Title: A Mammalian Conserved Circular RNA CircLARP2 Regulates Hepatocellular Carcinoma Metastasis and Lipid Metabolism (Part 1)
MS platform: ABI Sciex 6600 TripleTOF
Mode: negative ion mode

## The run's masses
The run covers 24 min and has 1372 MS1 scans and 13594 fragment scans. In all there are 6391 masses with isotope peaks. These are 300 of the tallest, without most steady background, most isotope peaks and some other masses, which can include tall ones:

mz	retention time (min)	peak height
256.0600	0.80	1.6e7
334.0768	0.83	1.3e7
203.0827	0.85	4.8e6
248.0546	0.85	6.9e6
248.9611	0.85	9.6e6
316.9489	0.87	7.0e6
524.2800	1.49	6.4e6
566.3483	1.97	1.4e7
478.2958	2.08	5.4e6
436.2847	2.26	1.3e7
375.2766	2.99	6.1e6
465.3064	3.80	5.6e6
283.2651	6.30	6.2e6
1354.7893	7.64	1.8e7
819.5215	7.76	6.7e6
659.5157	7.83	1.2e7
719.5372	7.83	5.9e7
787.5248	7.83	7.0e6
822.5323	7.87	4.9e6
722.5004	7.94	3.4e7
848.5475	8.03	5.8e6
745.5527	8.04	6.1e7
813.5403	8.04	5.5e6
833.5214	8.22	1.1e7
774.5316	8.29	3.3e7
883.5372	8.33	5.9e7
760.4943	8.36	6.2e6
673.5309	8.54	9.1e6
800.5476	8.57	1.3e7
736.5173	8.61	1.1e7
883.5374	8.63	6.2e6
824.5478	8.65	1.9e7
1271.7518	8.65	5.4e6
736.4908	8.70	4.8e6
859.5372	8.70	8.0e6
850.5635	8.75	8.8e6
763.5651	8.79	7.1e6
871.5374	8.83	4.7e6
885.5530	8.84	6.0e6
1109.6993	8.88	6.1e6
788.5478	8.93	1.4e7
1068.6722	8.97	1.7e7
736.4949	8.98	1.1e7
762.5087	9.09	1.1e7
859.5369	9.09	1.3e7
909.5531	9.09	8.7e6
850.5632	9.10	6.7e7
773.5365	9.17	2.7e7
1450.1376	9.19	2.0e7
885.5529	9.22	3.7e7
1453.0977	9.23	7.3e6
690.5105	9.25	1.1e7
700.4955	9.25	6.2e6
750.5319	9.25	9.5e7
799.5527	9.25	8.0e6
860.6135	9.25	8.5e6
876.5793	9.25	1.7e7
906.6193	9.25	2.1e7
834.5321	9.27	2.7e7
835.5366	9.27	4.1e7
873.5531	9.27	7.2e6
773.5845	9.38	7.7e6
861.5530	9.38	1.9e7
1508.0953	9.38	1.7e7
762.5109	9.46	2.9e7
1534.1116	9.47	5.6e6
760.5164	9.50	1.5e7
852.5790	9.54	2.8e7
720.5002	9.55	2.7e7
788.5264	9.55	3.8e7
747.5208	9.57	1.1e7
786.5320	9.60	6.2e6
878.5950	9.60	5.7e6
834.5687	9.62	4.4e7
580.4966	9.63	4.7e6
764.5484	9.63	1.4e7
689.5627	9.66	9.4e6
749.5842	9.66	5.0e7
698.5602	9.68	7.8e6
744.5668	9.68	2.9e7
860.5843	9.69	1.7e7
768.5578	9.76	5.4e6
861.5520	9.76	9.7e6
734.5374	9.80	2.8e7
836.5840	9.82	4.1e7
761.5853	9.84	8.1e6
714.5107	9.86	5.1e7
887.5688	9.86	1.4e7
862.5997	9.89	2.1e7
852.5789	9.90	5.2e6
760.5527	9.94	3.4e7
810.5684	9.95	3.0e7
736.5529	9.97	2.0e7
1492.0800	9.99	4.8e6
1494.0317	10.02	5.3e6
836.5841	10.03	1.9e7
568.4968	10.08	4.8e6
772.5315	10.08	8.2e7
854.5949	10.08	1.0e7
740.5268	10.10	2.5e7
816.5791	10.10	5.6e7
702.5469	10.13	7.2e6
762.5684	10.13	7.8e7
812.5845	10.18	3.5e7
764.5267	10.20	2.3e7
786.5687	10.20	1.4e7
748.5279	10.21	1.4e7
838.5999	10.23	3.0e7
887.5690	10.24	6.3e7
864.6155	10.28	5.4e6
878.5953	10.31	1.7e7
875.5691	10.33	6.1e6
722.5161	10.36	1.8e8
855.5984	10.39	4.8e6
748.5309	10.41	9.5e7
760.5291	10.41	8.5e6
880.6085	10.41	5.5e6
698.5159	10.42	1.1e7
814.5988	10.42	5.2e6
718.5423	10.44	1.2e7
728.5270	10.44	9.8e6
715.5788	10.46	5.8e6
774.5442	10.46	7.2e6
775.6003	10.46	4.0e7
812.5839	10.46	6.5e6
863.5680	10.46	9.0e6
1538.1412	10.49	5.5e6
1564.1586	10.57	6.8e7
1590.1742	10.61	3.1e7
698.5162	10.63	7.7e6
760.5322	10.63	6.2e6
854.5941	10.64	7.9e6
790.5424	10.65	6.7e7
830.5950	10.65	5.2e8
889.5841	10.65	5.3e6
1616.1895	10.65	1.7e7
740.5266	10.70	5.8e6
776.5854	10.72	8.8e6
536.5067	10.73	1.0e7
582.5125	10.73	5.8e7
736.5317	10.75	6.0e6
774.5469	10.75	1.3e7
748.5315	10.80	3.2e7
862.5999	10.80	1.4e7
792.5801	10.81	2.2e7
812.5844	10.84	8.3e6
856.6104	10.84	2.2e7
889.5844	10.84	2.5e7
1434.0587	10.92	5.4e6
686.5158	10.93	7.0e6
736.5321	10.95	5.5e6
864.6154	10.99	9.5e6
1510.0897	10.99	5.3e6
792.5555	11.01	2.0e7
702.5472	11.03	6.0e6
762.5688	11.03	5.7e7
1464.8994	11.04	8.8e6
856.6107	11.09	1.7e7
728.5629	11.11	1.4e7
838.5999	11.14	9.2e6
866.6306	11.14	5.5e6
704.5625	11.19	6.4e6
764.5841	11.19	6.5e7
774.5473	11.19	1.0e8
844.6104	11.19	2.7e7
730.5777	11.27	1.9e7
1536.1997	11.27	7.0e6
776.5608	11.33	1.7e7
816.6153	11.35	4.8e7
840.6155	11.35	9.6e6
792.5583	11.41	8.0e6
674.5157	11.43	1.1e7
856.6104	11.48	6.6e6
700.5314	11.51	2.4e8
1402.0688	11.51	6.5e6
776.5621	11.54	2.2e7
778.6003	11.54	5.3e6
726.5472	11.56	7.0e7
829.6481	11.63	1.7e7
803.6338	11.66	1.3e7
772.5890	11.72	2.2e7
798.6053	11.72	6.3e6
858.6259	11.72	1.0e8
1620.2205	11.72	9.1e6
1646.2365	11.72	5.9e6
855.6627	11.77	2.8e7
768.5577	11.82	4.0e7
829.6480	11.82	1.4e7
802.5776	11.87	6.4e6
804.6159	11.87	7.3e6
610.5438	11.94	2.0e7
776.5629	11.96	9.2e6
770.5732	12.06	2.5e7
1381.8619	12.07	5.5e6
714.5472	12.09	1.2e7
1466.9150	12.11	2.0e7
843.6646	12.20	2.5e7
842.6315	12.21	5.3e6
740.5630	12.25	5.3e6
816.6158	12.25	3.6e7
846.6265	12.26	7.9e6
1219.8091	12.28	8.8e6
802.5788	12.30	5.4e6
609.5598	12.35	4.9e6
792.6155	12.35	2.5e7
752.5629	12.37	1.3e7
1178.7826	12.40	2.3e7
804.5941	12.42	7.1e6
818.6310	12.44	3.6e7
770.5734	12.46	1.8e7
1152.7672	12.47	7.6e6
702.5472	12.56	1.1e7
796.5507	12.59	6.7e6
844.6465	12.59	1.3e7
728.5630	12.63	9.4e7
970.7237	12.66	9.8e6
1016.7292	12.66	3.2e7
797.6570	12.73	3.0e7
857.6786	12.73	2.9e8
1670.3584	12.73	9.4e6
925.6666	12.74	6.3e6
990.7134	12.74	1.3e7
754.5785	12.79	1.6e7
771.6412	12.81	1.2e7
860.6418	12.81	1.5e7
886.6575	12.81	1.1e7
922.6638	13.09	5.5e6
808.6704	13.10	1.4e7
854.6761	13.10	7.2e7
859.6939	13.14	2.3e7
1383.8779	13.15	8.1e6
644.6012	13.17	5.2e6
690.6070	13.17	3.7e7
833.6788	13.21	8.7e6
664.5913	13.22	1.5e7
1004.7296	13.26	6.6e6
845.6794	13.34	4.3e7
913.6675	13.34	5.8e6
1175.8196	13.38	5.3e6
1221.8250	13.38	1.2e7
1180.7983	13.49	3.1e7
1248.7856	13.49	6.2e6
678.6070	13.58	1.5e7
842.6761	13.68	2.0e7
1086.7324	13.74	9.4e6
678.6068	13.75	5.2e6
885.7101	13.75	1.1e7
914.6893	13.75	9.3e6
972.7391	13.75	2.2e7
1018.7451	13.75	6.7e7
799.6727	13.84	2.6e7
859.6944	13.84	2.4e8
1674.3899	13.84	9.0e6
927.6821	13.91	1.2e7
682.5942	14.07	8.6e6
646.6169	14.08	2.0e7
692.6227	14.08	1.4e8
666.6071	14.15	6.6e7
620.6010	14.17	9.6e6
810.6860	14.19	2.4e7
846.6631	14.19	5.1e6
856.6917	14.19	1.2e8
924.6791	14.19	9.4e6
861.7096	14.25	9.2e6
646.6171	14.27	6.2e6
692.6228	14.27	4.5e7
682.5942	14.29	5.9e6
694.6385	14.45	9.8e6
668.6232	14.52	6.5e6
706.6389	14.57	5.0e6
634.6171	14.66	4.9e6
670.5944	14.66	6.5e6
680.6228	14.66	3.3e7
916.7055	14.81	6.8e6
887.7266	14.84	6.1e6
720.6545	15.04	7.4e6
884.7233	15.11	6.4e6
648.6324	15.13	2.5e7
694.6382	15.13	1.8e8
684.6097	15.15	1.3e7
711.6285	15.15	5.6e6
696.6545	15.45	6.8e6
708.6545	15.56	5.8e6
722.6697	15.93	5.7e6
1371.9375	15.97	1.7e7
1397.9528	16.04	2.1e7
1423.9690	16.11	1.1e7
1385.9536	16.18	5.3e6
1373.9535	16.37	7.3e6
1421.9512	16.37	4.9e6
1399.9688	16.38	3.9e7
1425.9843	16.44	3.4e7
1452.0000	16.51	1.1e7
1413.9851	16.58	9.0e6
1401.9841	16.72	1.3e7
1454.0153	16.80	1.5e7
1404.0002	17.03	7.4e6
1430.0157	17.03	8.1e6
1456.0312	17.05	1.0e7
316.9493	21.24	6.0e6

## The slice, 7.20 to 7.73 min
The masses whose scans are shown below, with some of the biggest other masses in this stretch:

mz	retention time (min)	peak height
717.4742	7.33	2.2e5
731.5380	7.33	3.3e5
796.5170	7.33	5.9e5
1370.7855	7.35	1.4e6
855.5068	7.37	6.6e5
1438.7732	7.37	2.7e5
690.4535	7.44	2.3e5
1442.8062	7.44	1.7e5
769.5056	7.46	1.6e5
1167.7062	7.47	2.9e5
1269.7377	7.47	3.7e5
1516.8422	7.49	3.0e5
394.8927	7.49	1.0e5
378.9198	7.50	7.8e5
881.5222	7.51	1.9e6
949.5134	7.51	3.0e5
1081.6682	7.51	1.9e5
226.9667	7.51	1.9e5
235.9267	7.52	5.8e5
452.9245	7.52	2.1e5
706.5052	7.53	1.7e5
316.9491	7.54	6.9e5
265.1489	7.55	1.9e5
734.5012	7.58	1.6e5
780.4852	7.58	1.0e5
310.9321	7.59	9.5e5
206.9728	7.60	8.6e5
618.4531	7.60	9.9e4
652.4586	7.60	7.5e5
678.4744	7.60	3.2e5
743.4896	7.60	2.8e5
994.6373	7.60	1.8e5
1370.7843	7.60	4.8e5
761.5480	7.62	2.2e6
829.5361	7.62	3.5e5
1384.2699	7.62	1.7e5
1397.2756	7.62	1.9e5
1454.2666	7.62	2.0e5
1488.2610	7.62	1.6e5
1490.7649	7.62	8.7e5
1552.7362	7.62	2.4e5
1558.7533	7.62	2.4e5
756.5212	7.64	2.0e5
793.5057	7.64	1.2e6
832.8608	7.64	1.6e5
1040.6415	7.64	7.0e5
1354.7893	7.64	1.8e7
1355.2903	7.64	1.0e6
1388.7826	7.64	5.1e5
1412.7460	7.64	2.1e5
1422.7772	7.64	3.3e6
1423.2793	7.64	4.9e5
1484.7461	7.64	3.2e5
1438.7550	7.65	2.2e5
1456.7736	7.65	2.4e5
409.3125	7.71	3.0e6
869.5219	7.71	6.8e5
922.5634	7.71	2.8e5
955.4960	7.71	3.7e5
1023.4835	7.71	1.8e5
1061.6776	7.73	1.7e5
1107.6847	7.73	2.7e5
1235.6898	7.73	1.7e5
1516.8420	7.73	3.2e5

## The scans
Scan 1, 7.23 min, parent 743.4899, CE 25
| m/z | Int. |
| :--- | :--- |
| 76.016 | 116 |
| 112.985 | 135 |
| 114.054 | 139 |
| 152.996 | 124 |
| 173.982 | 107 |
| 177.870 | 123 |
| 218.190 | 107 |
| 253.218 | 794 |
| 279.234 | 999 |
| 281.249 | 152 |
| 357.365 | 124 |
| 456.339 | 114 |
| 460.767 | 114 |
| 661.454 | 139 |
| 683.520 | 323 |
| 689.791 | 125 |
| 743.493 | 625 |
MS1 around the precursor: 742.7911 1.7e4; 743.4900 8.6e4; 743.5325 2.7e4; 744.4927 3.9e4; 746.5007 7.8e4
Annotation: Fragments are those of a phosphatidylglycerol (or its isomer BMP). Mass fits PG 16:1_18:2, C40H73O10P, as [M-H]-.
Peaks:
- 152.996 C3H6O5P-
- 253.218 C16H29O2-
- 279.234 C18H31O2-
- 281.249 C18H33O2-
- 743.493 C40H72O10P- (precursor)

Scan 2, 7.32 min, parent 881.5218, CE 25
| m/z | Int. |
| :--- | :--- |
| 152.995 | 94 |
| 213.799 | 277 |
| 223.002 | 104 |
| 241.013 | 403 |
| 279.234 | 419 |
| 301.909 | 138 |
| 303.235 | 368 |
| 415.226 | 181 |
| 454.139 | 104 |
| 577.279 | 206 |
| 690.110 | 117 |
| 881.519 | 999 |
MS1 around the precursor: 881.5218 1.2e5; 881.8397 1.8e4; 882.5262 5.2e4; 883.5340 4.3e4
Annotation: [M-H]- of PI 18:2_20:4, C47H79O13P (rule-based lipid annotation). Double-bond positions are not determined.
Peaks:
- 223.002 C6H8O7P-
- 241.013 C6H10O8P-
- 279.234 C18H31O2-
- 415.226 C21H36O6P-
- 577.279 C27H46O11P-
- 881.519 C47H78O13P- (precursor)

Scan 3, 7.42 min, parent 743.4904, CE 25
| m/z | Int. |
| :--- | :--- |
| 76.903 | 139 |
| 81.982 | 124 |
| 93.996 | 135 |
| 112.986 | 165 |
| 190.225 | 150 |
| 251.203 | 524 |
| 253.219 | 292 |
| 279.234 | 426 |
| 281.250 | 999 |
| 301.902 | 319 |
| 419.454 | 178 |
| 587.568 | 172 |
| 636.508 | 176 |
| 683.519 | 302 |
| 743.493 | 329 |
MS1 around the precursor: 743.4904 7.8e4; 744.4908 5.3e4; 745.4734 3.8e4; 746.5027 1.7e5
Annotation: Best ion formula, uncertain: C40H72O10P-.
Peaks:
- 251.203 C16H27O2-
- 279.234 C18H31O2-
- 281.250 C18H33O2-
- 743.493 C40H72O10P- (precursor)

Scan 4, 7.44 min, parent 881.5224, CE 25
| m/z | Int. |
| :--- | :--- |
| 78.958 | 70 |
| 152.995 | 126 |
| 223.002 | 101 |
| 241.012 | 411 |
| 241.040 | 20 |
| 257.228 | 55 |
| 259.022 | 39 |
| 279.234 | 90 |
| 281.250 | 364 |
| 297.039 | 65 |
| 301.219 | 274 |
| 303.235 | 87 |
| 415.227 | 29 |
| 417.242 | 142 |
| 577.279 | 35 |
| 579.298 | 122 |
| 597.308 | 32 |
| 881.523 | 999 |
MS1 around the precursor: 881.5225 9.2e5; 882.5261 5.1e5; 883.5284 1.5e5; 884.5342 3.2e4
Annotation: PI 18:1_20:5, C47H79O13P, [M-H]-; phosphatidylinositol by its class-specific fragments.
Peaks:
- 152.995 C3H6O5P-
- 223.002 C6H8O7P-
- 241.012 C6H10O8P-
- 257.228 C19H29-
- 279.234 C18H31O2-
- 281.250 C18H33O2-
- 297.039 C9H14O9P-
- 301.219 C20H29O2-
- 415.227 C21H36O6P-
- 417.242 C21H38O6P-
- 577.279 C27H46O11P-
- 597.308 C27H50O12P-
- 881.523 C47H78O13P- (precursor)

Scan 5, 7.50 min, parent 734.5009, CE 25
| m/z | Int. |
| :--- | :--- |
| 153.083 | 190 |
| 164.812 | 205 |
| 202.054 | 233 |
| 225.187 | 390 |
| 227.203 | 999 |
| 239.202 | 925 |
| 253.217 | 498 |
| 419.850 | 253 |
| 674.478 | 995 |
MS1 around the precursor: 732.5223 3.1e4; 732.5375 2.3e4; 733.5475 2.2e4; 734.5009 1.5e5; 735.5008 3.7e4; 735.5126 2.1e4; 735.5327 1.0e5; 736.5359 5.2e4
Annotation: [M+HCOO]- of PC 14:0_15:1, C37H72NO8P (rule-based lipid annotation).
Peaks:
- 225.187 C14H25O2-
- 227.203 C14H27O2-
- 239.202 C15H27O2-
- 253.217 C16H29O2-
- 674.478 C36H69NO8P-

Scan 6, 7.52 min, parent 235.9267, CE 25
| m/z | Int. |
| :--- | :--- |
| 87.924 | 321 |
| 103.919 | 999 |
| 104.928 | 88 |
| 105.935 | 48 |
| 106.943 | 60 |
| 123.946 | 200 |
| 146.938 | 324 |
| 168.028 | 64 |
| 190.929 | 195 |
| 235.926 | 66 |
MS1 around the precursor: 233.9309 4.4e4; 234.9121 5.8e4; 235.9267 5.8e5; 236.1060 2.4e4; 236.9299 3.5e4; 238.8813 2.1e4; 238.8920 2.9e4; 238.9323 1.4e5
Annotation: Reads as inorganic or metal-containing ion. Confidence 0.80.

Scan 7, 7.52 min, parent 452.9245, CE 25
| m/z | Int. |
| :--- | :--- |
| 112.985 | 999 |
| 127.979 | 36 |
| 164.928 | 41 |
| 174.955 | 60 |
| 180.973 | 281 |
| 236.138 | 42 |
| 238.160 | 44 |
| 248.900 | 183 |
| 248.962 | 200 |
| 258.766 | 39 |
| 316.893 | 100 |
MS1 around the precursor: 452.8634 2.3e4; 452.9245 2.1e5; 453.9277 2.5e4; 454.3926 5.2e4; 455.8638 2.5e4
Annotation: Reads as inorganic or metal-containing ion. Confidence 0.80.

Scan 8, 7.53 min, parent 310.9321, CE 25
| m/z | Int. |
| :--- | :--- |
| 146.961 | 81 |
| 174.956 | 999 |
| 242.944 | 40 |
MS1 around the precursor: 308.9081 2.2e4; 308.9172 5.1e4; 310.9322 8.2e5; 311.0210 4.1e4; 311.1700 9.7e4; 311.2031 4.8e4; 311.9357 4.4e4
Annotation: Reads as inorganic or metal-containing ion. Confidence 0.80.

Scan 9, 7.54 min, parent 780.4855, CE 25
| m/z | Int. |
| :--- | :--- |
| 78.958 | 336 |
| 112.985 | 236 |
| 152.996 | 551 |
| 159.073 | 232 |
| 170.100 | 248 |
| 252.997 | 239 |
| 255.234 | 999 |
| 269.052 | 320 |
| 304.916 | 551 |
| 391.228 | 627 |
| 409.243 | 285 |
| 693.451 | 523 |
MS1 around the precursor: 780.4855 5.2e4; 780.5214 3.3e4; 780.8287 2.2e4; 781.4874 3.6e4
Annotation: Ion C42H71NO10P-, likely [M-H]- of C42H72NO10P; structure open. Confidence 0.97.
Peaks:
- 152.996 C3H6O5P-
- 255.234 C16H31O2-
- 391.228 C26H31O3-
- 409.243 C29H31NO-•
- 693.451 C39H66O8P-

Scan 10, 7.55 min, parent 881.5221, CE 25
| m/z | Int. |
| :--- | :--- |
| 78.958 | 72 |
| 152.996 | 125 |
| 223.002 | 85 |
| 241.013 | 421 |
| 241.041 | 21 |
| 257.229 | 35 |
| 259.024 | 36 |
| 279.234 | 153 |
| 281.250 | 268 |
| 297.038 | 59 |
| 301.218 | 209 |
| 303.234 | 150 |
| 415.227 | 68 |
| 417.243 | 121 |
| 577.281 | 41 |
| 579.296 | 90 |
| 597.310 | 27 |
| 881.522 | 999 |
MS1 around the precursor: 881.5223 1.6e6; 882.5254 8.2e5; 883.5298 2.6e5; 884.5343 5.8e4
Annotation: Lipid: PI 38:6 (C47H79O13P, [M-H]-).
Peaks:
- 152.996 C3H6O5P-
- 223.002 C6H8O7P-
- 241.013 C6H10O8P-
- 257.229 C19H29-
- 259.024 C6H12O9P-
- 279.234 C18H31O2-
- 281.250 C18H33O2-
- 297.038 C9H14O9P-
- 301.218 C20H29O2-
- 303.234 C20H31O2-
- 415.227 C21H36O6P-
- 417.243 C21H38O6P-
- 577.281 C27H46O11P-
- 579.296 C27H48O11P-
- 881.522 C47H78O13P- (precursor)

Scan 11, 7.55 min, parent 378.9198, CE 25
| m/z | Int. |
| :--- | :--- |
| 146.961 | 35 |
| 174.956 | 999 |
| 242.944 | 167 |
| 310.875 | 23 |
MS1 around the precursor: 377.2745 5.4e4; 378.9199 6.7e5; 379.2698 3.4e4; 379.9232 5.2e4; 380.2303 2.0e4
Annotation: Reads as inorganic or metal-containing ion. Confidence 0.80.

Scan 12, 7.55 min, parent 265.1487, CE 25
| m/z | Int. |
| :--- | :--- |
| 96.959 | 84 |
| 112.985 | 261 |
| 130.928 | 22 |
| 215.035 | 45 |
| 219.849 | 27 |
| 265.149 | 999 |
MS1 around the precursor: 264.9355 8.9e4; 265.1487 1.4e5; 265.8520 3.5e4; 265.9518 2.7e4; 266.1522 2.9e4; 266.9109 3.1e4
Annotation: Best ion formula, uncertain: C12H25O4S-.

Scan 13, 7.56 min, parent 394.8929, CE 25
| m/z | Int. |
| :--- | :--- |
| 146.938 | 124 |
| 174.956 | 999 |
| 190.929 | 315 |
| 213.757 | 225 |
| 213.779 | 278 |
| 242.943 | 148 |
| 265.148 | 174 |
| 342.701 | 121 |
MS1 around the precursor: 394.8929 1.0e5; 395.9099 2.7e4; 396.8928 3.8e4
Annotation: Reads as inorganic or metal-containing ion. Confidence 0.80.

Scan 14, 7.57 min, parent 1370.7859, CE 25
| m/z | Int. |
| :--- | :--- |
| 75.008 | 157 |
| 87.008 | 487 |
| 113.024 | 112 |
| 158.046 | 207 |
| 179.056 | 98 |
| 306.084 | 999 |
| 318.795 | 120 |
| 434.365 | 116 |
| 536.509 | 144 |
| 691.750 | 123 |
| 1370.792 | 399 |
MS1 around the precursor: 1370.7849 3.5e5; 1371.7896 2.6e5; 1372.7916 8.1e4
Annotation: [M-H]- of C65H117N3O27; a weak lead is CCCCCCCCCCCCCC=CC(O)C(COC1OC(CO)C(OC2OC(CO)C(OC3OC(CO)C(O)C(O)C3NC(C)=O)C(OC3(C(=O)O)CC(O)C(NC(=O)CO)C(C(O)C(O)CO)O3)C2O)C(O)C1O)NC(=O)CCCCCCCCCCCCCCC or something close to it. Confidence 0.52.
Ranked candidates for C65H117N3O27 [M-H]-:
- 0.43 CCCCCCCCCCCCCC=CC(O)C(COC1OC(CO)C(OC2OC(CO)C(OC3OC(CO)C(O)C(O)C3NC(C)=O)C(OC3(C(=O)O)CC(O)C(NC(=O)CO)C(C(O)C(O)CO)O3)C2O)C(O)C1O)NC(=O)CCCCCCCCCCCCCCC
- 0.57 none of these
Peaks:
- 158.046 C6H8NO4-
- 179.056 C6H11O6-
- 306.084 C11H16NO9-
- 434.365 C27H48NO3-
- 1370.792 C65H116N3O27- (precursor)

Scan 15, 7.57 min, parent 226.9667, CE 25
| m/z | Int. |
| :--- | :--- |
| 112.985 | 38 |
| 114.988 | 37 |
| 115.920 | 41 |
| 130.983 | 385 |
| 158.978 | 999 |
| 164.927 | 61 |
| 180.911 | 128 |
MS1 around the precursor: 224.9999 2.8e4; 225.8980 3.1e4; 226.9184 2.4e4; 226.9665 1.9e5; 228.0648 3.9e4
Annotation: Reads as inorganic or metal-containing ion. Confidence 0.80.

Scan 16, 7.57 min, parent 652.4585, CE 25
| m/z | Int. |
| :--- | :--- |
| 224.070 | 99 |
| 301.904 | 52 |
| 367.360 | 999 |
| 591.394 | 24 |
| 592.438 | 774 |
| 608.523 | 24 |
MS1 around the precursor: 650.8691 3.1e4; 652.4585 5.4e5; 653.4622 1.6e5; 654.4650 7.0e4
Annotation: Level 3: LPC 24:0 | C32H66NO7P | [M+HCOO]-.
Peaks:
- 224.070 C7H15NO5P-
- 367.360 C24H47O2-
- 592.438 C31H63NO7P-

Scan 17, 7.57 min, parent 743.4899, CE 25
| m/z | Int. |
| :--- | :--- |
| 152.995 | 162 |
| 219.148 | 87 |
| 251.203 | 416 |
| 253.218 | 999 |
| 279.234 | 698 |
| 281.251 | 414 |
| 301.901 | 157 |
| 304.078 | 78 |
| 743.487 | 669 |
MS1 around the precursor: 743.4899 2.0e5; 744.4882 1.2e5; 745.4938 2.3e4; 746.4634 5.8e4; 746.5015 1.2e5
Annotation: phosphatidylglycerol (or its isomer BMP); PG 34:3; C40H73O10P; [M-H]-.
Peaks:
- 152.995 C3H6O5P-
- 251.203 C16H27O2-
- 253.218 C16H29O2-
- 279.234 C18H31O2-
- 743.487 C40H72O10P- (precursor)

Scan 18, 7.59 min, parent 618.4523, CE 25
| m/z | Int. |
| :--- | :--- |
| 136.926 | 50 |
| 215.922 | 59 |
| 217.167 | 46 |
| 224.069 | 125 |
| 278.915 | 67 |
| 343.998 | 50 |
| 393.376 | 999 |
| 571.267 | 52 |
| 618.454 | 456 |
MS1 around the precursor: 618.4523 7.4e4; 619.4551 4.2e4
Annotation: Best ion formula, uncertain: C33H65NO7P-. Another ion of the same compound would help confirm this. Confidence 0.73.
Peaks:
- 224.069 C7H15NO5P-
- 393.376 C26H49O2-
- 618.454 C33H65NO7P- (precursor)

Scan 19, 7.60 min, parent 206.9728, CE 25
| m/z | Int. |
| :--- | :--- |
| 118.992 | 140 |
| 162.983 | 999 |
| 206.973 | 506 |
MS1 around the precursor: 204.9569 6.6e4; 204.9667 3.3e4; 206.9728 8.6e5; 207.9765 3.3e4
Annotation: Reads as inorganic or metal-containing ion. Confidence 0.80.

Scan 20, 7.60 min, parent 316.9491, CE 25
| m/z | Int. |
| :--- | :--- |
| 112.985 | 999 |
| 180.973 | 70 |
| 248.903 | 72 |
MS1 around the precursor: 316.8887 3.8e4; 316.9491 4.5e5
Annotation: Reads as inorganic or metal-containing ion. Confidence 0.80.

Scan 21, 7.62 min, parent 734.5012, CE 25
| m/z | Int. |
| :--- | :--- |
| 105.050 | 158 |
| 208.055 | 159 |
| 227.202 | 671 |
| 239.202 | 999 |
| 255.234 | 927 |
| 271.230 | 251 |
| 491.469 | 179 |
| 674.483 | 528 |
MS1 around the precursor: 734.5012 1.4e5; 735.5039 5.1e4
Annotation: PC 14:0_15:1, C37H72NO8P, [M+HCOO]-; phosphatidylcholine by its class-specific fragments.
Peaks:
- 227.202 C14H27O2-
- 239.202 C15H27O2-
- 255.234 C16H31O2-

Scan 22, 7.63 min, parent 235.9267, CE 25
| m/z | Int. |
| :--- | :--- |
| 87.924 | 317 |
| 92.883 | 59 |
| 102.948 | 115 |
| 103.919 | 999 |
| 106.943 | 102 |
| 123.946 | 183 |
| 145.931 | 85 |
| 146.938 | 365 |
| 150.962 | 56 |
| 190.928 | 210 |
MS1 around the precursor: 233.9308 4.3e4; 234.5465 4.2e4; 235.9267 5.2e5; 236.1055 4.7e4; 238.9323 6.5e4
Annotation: Reads as inorganic or metal-containing ion. Confidence 0.80.

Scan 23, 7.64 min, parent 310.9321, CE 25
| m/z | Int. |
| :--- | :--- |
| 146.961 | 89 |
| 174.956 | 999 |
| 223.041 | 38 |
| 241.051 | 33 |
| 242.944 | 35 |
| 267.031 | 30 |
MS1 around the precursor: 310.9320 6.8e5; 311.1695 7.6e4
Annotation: Reads as inorganic or metal-containing ion. Confidence 0.80.

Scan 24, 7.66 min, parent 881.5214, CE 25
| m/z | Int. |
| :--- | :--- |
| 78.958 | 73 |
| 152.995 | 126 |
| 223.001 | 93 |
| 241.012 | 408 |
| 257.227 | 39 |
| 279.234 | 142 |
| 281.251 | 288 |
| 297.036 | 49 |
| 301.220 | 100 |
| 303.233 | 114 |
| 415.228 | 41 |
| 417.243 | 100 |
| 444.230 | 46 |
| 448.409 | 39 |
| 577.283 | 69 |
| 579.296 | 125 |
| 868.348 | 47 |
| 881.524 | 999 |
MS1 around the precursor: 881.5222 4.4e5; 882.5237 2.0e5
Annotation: Lipid: PI 38:6 (C47H79O13P, [M-H]-). Sum composition; the individual chains are not resolved.
Peaks:
- 152.995 C3H6O5P-
- 223.001 C6H8O7P-
- 241.012 C6H10O8P-
- 257.227 C19H29-
- 279.234 C18H31O2-
- 303.233 C20H31O2-
- 415.228 C21H36O6P-
- 417.243 C21H38O6P-
- 444.230 C22H37O7P-•
- 579.296 C27H48O11P-
- 881.524 C47H78O13P- (precursor)

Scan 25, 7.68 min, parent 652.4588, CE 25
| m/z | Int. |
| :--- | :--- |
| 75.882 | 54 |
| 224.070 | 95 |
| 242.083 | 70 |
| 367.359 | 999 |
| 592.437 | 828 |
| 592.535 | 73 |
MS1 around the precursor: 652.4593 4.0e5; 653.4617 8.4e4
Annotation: Fragments are those of a lysophosphatidylcholine. Mass fits LPC 24:0, C32H66NO7P, as [M+HCOO]-.
Peaks:
- 224.070 C7H15NO5P-
- 242.083 C14H12NO3-
- 367.359 C24H47O2-
- 592.437 C31H63NO7P-

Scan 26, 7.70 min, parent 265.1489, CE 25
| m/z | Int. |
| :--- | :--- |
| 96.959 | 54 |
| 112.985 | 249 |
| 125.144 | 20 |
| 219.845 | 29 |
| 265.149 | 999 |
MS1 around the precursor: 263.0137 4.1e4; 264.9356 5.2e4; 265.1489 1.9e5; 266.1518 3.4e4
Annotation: Best ion formula, uncertain: C12H25O4S-.

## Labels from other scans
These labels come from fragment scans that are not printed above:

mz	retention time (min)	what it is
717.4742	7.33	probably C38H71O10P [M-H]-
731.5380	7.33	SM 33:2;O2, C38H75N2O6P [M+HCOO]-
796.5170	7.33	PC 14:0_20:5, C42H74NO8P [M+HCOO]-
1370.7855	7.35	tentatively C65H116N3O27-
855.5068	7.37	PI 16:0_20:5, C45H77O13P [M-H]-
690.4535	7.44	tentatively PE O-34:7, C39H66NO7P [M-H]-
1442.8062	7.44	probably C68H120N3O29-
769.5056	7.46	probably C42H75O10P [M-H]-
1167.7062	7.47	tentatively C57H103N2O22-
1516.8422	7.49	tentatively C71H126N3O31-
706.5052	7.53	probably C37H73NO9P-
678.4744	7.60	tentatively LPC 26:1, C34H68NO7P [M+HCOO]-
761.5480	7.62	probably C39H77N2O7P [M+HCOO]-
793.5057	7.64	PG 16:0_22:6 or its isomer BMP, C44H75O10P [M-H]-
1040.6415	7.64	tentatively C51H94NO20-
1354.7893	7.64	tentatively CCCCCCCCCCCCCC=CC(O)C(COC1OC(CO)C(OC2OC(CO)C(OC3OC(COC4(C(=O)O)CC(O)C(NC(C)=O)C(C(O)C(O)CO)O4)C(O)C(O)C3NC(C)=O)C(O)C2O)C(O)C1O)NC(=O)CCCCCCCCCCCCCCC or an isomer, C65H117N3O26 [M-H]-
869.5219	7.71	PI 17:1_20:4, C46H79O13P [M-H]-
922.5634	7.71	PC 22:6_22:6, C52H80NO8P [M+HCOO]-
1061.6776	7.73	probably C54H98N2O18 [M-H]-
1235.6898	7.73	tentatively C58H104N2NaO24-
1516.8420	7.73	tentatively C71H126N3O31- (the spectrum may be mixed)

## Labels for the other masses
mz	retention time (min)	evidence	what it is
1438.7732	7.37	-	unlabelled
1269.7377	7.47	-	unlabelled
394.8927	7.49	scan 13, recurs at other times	probably an inorganic or metal-containing ion (perhaps background, or a peak's tail)
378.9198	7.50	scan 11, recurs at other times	probably an inorganic or metal-containing ion (perhaps background, or a peak's tail)
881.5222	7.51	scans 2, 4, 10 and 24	PI 18:2_20:4, C47H79O13P [M-H]-
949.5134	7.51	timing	probably [M-H+HCOONa]- of the molecule that gives 881.5222 (PI 18:2_20:4)
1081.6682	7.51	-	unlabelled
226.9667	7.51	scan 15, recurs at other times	probably an inorganic or metal-containing ion (perhaps background, or a peak's tail)
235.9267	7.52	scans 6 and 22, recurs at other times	probably an inorganic or metal-containing ion (perhaps background, or a peak's tail)
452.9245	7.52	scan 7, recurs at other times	probably an inorganic or metal-containing ion (perhaps background, or a peak's tail)
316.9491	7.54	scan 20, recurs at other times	probably an inorganic or metal-containing ion (perhaps background, or a peak's tail)
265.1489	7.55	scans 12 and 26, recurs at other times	tentatively C12H25O4S- (perhaps background, or a peak's tail)
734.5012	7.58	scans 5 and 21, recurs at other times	PC 14:0_15:1, C37H72NO8P [M+HCOO]- (perhaps background, or a peak's tail)
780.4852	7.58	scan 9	probably C42H72NO10P [M-H]-
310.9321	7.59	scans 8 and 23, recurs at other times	probably an inorganic or metal-containing ion (perhaps background, or a peak's tail)
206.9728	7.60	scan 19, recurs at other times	probably an inorganic or metal-containing ion (perhaps background, or a peak's tail)
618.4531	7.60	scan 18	tentatively C33H65NO7P-
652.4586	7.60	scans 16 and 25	LPC 24:0, C32H66NO7P [M+HCOO]-
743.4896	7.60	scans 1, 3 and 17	PG 16:1_18:2 or its isomer BMP, C40H73O10P [M-H]-
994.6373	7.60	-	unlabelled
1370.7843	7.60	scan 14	tentatively CCCCCCCCCCCCCC=CC(O)C(COC1OC(CO)C(OC2OC(CO)C(OC3OC(CO)C(O)C(O)C3NC(C)=O)C(OC3(C(=O)O)CC(O)C(NC(=O)CO)C(C(O)C(O)CO)O3)C2O)C(O)C1O)NC(=O)CCCCCCCCCCCCCCC or an isomer, C65H117N3O27 [M-H]-
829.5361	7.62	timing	probably [M+HCOO+HCOONa]- of the molecule that gives 761.5480 (C39H77N2O7P)
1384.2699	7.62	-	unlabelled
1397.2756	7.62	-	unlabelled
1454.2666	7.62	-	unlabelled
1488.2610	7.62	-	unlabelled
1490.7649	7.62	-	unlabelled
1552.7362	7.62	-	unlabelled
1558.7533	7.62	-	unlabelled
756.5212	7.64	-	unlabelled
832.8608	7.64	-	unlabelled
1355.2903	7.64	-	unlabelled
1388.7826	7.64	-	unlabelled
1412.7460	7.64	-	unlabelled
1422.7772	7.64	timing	probably [M-H+HCOONa]- of the molecule that gives 1354.7893 (C65H117N3O26)
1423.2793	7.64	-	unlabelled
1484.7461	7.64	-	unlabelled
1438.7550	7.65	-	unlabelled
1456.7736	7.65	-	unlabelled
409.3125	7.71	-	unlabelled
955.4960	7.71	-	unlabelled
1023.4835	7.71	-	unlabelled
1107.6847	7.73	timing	probably [M+HCOO]- of the molecule that gives 1061.6776 (C54H98N2O18)

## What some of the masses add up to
- At 7.51 min, 2 masses probably come from one molecule, PI 18:2_20:4 (C47H79O13P): 881.5222 [M-H]- and 949.5134 [M-H+HCOONa]-.
- At 7.62 min, 2 masses probably come from one molecule, C39H77N2O7P: 761.5480 [M+HCOO]- and 829.5361 [M+HCOO+HCOONa]-.
- At 7.64 min, 2 masses probably come from one molecule, tentatively CCCCCCCCCCCCCC=CC(O)C(COC1OC(CO)C(OC2OC(CO)C(OC3OC(COC4(C(=O)O)CC(O)C(NC(C)=O)C(C(O)C(O)CO)O4)C(O)C(O)C3NC(C)=O)C(O)C2O)C(O)C1O)NC(=O)CCCCCCCCCCCCCCC or an isomer (C65H117N3O26): 1354.7893 [M-H]- and 1422.7772 [M-H+HCOONa]-.
- At 7.73 min, 2 masses probably come from one molecule, C54H98N2O18: 1061.6776 [M-H]- and 1107.6847 [M+HCOO]-.